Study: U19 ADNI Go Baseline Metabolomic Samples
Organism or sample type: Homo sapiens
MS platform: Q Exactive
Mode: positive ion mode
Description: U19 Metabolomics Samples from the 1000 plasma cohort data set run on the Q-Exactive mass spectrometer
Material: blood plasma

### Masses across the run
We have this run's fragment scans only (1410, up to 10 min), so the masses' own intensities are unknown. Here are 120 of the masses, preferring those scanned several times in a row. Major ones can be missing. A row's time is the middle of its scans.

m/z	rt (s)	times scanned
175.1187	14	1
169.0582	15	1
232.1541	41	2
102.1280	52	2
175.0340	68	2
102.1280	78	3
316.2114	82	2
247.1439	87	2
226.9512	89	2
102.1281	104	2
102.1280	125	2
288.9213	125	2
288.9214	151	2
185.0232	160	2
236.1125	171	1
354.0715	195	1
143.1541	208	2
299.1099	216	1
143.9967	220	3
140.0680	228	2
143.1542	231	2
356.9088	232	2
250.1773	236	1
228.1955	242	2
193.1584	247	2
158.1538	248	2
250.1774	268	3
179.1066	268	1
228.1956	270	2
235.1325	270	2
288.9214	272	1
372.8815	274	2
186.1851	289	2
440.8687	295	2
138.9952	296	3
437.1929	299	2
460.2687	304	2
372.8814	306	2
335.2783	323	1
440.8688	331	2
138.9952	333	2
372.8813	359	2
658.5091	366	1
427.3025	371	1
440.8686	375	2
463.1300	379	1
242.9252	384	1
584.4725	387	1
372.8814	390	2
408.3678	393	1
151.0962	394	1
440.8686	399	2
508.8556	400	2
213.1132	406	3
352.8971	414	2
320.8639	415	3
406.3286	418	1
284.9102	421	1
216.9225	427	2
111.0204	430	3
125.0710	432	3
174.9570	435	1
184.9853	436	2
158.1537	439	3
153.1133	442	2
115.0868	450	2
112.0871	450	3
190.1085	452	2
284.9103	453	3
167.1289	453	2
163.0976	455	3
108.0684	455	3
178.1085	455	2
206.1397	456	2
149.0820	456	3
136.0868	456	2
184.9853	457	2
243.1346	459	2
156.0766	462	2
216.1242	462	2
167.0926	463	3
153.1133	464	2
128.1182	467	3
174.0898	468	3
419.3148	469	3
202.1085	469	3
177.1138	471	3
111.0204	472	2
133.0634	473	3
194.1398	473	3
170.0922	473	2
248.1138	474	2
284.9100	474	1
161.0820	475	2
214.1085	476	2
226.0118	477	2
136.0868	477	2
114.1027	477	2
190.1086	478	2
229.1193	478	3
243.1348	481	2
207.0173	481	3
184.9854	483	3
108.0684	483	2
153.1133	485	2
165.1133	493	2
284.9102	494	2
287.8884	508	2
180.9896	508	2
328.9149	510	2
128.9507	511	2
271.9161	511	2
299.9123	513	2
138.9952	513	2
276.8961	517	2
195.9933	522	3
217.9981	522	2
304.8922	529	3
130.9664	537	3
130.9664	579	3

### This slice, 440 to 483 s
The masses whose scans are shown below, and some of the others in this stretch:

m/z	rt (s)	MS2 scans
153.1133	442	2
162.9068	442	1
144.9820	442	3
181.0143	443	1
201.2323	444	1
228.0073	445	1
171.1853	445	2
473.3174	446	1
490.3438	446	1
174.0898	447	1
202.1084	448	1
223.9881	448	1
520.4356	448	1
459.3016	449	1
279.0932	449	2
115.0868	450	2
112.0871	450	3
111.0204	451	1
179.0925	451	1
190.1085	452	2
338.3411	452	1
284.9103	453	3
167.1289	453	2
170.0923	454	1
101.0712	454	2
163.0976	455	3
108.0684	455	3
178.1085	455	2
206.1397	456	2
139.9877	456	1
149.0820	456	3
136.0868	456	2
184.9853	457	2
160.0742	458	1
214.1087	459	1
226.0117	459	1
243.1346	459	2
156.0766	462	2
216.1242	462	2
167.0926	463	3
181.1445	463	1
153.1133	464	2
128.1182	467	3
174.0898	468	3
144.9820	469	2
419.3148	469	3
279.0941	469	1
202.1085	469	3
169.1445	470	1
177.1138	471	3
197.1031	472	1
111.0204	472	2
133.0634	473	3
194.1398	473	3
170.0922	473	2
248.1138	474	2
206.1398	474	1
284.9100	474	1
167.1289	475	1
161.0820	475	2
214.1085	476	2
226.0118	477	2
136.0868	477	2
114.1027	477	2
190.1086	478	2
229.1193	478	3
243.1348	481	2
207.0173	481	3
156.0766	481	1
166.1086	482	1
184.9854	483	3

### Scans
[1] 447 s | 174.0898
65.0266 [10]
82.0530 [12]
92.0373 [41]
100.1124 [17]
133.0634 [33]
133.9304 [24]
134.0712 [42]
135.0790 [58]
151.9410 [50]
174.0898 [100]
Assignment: Low-mass fragments fit 134.0712 C7H8N3+. No formula scored well. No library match.

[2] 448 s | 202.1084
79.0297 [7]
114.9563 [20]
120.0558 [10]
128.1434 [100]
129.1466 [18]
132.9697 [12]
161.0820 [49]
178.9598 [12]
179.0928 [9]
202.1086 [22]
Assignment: Ion formula C10H12N5+; adduct and structure open. A better scan would help confirm this. Much of the strong signal is not assigned to this ion.

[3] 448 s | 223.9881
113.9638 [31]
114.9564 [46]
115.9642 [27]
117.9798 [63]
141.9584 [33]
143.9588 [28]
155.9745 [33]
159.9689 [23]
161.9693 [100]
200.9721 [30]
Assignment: Likely inorganic or metal-containing ion. Estimated probability 0.80.

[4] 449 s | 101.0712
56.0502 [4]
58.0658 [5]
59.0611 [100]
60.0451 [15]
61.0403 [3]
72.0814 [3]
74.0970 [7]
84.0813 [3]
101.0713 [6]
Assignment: Ion C4H9N2O+, likely [M+H]+ of C4H8N2O; structure open. Estimated probability 0.78.
Candidates for C4H8N2O [M+H]+, with the chance of each:
- N-(1-aminoethenyl)acetamide, C=C(N)NC(C)=O, p=0.19
- N-(methyliminomethyl)acetamide, CN=CNC(C)=O, p=0.07
- something else, p=0.74
Peak formulas, by exact mass:
- 56.0502 C3H6N+ loss of CH3NO
- 58.0658 C3H8N+ loss of HNCO
- 59.0611 C2H7N2+ loss of C2H2O
- 60.0451 C2H6NO+ loss of C2H3N
- 101.0713 C4H9N2O+ precursor

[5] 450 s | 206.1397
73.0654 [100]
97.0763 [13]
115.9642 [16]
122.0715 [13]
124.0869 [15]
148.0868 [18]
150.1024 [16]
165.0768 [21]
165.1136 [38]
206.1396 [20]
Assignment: Ion formula probably C10H16N5+. A better scan would help confirm this.

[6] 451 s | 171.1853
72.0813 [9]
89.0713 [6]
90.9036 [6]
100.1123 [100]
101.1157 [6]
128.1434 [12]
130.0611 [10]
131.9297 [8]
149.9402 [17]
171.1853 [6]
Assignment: Ion C10H23N2+, likely [M+H]+ of C10H22N2; structure open. Estimated probability 0.90.
Peak formulas, by exact mass:
- 72.0813 C4H10N+ loss of C6H13N
- 100.1123 C6H14N+ loss of C4H9N
- 128.1434 C8H18N+ loss of C2H5N
- 171.1853 C10H23N2+ precursor

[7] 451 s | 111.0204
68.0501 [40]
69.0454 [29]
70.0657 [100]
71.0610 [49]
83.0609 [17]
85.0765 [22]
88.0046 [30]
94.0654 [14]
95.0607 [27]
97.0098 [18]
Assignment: No formula scored well. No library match.

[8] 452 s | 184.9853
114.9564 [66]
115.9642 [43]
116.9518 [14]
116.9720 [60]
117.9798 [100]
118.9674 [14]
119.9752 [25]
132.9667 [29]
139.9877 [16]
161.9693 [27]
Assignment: Likely inorganic or metal-containing ion. A better scan would help confirm this. Estimated probability 0.78.

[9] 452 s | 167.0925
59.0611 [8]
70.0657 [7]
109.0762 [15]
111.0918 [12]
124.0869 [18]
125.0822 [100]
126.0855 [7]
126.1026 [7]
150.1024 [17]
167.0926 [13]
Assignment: Ion C7H11N4O+, likely [M+H]+ of C7H10N4O; structure open. Estimated probability 0.89.
Candidates for C7H10N4O [M+H]+, with the chance of each:
- CC(=O)Nc1nc(C)nc(C)n1 (in silico), p=0.09
- CC(=O)Nc1nnc(C)c(C)n1 (in silico), p=0.05
- N-(4-amino-2-methylpyrimidin-5-yl)acetamide, CC(=O)Nc1cnc(C)nc1N, p=0.04
- something else, p=0.82
Peak formulas, by exact mass:
- 59.0611 C2H7N2+
- 70.0657 C4H8N+ loss of C3H3N3O
- 109.0762 C6H9N2+ loss of CH2N2O
- 111.0918 C6H11N2+ loss of CN2O
- 124.0869 C6H10N3+ loss of HNCO
- 125.0822 C5H9N4+ loss of C2H2O
- 167.0926 C7H11N4O+ precursor

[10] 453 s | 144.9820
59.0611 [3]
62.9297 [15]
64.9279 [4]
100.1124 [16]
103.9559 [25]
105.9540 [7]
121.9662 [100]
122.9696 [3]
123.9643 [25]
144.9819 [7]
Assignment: Likely inorganic or metal-containing ion. Estimated probability 0.80.

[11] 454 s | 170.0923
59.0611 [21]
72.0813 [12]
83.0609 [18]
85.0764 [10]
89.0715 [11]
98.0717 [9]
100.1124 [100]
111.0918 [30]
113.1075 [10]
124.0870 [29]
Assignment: Ion C7H12N3O2+, likely [M+H]+ of C7H11N3O2; structure open. Estimated probability 0.78.
Candidates, with the chance of each:
- 1-Methyl-L-histidine, Cn1cnc(CC(N)C(=O)O)c1 as [M+H]+, p=0.06
- 3-methylhistidine, C[n+]1c[nH]cc1CC(N)C(=O)O as [M+H]+, p=0.06
- 2-(1H-imidazol-5-ylmethylamino)propanoic acid, CC(NCc1cnc[nH]1)C(=O)O as [M+H]+, p=0.04
- something else, p=0.84
Peak formulas, by exact mass:
- 59.0611 C2H7N2+
- 72.0813 C4H10N+ loss of C3H2N2O2
- 83.0609 C4H7N2+ loss of C3H5NO2
- 85.0764 C4H9N2+ loss of C3H3NO2
- 89.0715 C3H9N2O+ loss of C4H3NO
- 98.0717 C4H8N3+ loss of C3H4O2
- 111.0918 C6H11N2+ loss of CHNO2
- 124.0870 C6H10N3+ loss of CH2O2

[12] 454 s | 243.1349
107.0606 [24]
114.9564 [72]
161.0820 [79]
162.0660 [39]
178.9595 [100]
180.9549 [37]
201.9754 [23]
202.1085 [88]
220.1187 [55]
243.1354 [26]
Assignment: Ion formula C12H15N6+; adduct and structure open. This ion alone may not settle the call. Much of the strong signal is not assigned to this ion.

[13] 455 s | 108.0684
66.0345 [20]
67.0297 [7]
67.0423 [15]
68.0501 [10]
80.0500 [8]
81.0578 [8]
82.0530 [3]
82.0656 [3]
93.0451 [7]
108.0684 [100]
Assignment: Precursor loses HCN to 81.0578. Low-mass fragments fit 93.0451 C5H5N2+, 80.0500 C5H6N+. No formula scored well. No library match.

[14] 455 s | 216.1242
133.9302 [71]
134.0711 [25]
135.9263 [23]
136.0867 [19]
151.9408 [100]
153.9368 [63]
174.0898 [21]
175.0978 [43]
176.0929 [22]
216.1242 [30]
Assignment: Ion formula probably C11H14N5+. A better scan would help confirm this. Much of the strong signal is not assigned to this ion.

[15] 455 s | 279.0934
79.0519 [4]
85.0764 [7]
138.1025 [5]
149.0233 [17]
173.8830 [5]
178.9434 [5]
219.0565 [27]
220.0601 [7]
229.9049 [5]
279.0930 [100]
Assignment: Ion formula C18H16OP+; adduct and structure open. A better scan would help confirm this.

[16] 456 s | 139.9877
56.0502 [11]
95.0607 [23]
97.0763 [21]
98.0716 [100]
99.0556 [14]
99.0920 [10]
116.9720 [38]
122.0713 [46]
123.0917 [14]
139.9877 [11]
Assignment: Likely inorganic or metal-containing ion. A better scan would help confirm this. Estimated probability 0.78.

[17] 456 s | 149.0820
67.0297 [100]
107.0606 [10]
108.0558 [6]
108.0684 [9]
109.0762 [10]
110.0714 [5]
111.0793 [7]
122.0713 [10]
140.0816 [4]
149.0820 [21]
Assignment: Ion C7H9N4+, likely [M+H]+ of C7H8N4; structure open. Estimated probability 0.80.
Candidates for C7H8N4 [M+H]+, with the chance of each:
- (2,6-dimethylpyrimidin-4-yl)cyanamide, Cc1cc(NC#N)nc(C)n1, p=0.23
- (4,6-Dimethylpyrimidin-2-yl)cyanamide, Cc1cc(C)nc(NC#N)n1, p=0.14
- 5,7-dimethyl-[1,2,4]triazolo[1,5-a]pyrimidine, Cc1cc(C)n2ncnc2n1, p=0.10
- something else, p=0.53
Peak formulas, by exact mass:
- 67.0297 C3H3N2+ loss of C4H6N2
- 107.0606 C6H7N2+ loss of CH2N2
- 108.0558 C5H6N3+ loss of C2H3N
- 109.0762 C6H9N2+ loss of CN2
- 110.0714 C5H8N3+ loss of C2HN
- 122.0713 C6H8N3+ loss of HCN
- 149.0820 C7H9N4+ precursor

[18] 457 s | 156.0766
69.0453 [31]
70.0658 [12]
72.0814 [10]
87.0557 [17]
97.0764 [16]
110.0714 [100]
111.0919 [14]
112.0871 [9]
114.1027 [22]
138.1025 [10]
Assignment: [M+H]+ of C6H9N3O2; best candidate, uncertain: histidine, NC(Cc1c[nH]cn1)C(=O)O. Estimated probability 0.63.
Candidates for C6H9N3O2 [M+H]+, with the chance of each:
- histidine, NC(Cc1c[nH]cn1)C(=O)O, p=0.63
- something else, p=0.37
Peak formulas, by exact mass:
- 69.0453 C3H5N2+ loss of C3H5NO2
- 70.0658 C4H8N+ loss of C2H2N2O2
- 72.0814 C4H10N+ loss of C2N2O2
- 87.0557 C3H7N2O+ loss of C3H3NO
- 97.0764 C5H9N2+ loss of CHNO2
- 110.0714 C5H8N3+ loss of CH2O2
- 112.0871 C5H10N3+ loss of CO2

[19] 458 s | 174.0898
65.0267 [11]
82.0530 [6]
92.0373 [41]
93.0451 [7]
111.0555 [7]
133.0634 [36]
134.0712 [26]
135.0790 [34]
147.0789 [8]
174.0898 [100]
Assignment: Precursor loses HCN to 147.0789. Low-mass fragments fit 134.0712 C7H8N3+. No formula scored well. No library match.

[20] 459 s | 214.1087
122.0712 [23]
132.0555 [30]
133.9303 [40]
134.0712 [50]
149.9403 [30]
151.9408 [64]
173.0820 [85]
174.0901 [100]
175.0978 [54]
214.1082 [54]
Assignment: Ion formula probably C11H12N5+. A better scan would help confirm this. Estimated probability 0.83.
Peak formulas, by exact mass:
- 122.0712 C6H8N3+ loss of C5H4N2
- 132.0555 C7H6N3+ loss of C4H6N2
- 134.0712 C7H8N3+ loss of C4H4N2
- 173.0820 C9H9N4+ loss of C2H3N
- 174.0901 C9H10N4+•
- 175.0978 C9H11N4+ loss of C2HN
- 214.1082 C11H12N5+ precursor

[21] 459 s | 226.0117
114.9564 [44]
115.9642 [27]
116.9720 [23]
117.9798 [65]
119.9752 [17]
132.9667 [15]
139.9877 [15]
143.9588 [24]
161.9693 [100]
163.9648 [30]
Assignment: Likely inorganic or metal-containing ion. Estimated probability 0.80.

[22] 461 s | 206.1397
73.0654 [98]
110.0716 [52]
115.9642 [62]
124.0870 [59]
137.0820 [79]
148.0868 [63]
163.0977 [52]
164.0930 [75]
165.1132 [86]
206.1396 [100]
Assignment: Ion formula probably C10H16N5+. Estimated probability 0.68.
Peak formulas, by exact mass:
- 110.0716 C5H8N3+ loss of C5H8N2
- 124.0870 C6H10N3+ loss of C4H6N2
- 137.0820 C6H9N4+ loss of C4H7N
- 148.0868 C8H10N3+ loss of C2H6N2
- 163.0977 C8H11N4+ loss of C2H5N
- 164.0930 C7H10N5+ loss of C3H6
- 165.1132 C8H13N4+ loss of C2H3N
- 206.1396 C10H16N5+ precursor

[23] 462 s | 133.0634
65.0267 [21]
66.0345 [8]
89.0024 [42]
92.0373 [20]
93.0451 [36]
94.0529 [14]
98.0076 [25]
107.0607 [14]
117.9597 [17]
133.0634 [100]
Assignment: Low-mass fragments fit 93.0451 C5H5N2+. No formula scored well. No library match.

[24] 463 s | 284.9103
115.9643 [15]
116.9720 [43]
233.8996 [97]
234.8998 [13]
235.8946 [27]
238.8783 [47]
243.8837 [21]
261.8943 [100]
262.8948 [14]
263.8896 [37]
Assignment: Likely inorganic or metal-containing ion. Estimated probability 0.80.

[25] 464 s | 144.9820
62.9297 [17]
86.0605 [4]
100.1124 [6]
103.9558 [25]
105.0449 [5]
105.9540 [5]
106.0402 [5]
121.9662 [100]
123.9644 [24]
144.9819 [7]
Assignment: Likely inorganic or metal-containing ion. Estimated probability 0.80.

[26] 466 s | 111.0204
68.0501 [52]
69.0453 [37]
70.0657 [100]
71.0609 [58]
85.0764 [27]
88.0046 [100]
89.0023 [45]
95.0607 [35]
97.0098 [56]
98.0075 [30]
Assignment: No formula scored well. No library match.

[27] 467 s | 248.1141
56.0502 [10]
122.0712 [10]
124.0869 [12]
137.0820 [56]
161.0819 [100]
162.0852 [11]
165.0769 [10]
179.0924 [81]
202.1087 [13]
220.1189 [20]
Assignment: Precursor loses CO to 220.1189, CH2O2 to 202.1087. Formula candidates: C11H14N5O2+, score 0.83. Top candidate: [M+H]+ of C11H13N5O2. Under C11H14N5O2+: assigned ions: 220.1189 C10H14N5O+, 202.1087 C10H12N5+, 179.0924 C8H11N4O+, 165.0769 C7H9N4O+, 161.0819 C8H9N4+, 137.0820 C6H9N4+, 124.0869 C6H10N3+, 122.0712 C6H8N3+, 56.0502 C3H6N+. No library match.

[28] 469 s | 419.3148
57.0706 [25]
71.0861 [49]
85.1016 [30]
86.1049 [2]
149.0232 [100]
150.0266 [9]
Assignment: Low-mass fragments fit 149.0232 C8H5O3+, 85.1016 C6H13+. No formula scored well. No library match.

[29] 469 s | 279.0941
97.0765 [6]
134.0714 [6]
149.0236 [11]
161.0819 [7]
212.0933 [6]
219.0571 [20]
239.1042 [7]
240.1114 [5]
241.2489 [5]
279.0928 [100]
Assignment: Ion formula probably C18H16OP+. A better scan would help confirm this.

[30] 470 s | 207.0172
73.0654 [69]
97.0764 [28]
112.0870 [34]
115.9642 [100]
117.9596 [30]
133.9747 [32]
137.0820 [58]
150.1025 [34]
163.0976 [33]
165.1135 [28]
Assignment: No formula scored well. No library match.

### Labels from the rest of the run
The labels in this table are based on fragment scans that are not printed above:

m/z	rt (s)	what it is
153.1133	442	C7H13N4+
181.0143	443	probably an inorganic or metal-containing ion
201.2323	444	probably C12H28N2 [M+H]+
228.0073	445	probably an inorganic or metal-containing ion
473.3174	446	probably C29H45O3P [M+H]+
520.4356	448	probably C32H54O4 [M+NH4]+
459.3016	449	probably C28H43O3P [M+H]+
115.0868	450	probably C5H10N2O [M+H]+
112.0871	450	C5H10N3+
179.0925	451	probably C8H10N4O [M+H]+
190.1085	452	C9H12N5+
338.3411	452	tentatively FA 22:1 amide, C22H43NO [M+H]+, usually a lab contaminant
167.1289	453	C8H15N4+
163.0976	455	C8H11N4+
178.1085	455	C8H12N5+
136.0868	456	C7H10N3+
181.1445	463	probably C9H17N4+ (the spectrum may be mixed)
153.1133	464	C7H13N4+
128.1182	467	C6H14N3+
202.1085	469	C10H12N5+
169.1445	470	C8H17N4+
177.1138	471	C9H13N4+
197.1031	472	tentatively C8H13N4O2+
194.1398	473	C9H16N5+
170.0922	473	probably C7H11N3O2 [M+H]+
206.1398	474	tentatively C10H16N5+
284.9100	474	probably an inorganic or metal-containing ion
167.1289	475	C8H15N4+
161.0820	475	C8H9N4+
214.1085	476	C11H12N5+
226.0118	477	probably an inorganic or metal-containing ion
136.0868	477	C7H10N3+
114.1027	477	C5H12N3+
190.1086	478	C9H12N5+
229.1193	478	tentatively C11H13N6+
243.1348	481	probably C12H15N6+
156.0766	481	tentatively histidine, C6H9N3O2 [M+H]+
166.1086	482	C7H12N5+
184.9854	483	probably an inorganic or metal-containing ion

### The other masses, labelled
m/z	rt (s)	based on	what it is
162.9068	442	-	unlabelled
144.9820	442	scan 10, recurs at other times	probably an inorganic or metal-containing ion (perhaps background, or a peak's tail)
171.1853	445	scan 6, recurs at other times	probably C10H22N2 [M+H]+ (perhaps background, or a peak's tail)
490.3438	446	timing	probably [M+NH4]+ of the molecule that gives 473.3174 (C29H45O3P)
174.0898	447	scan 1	unlabelled
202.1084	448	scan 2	probably C10H12N5+ (the spectrum may be mixed)
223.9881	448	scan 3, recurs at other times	probably an inorganic or metal-containing ion (perhaps background, or a peak's tail)
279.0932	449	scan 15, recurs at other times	probably C18H16OP+ (perhaps background, or a peak's tail)
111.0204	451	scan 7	unlabelled
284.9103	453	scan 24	probably an inorganic or metal-containing ion
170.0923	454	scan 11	probably C7H11N3O2 [M+H]+
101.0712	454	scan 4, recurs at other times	probably C4H8N2O [M+H]+ (perhaps background, or a peak's tail)
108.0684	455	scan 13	unlabelled
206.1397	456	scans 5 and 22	tentatively C10H16N5+
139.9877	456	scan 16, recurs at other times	probably an inorganic or metal-containing ion (perhaps background, or a peak's tail)
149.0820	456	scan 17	probably C7H8N4 [M+H]+
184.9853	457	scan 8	probably an inorganic or metal-containing ion
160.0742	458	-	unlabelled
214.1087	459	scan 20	tentatively C11H12N5+
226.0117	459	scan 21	probably an inorganic or metal-containing ion
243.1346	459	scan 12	probably C12H15N6+ (the spectrum may be mixed)
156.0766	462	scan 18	tentatively histidine, C6H9N3O2 [M+H]+
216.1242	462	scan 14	tentatively C11H14N5+ (the spectrum may be mixed)
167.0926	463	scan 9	probably C7H10N4O [M+H]+
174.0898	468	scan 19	unlabelled
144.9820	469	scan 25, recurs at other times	probably an inorganic or metal-containing ion (perhaps background, or a peak's tail)
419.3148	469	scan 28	unlabelled
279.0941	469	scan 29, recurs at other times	tentatively C18H16OP+ (perhaps background, or a peak's tail)
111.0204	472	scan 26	unlabelled
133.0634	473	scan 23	unlabelled
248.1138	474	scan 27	unlabelled
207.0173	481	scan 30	unlabelled

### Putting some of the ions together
- At 446 s, 2 masses probably come from one molecule, C29H45O3P: 473.3174 [M+H]+ and 490.3438 [M+NH4]+.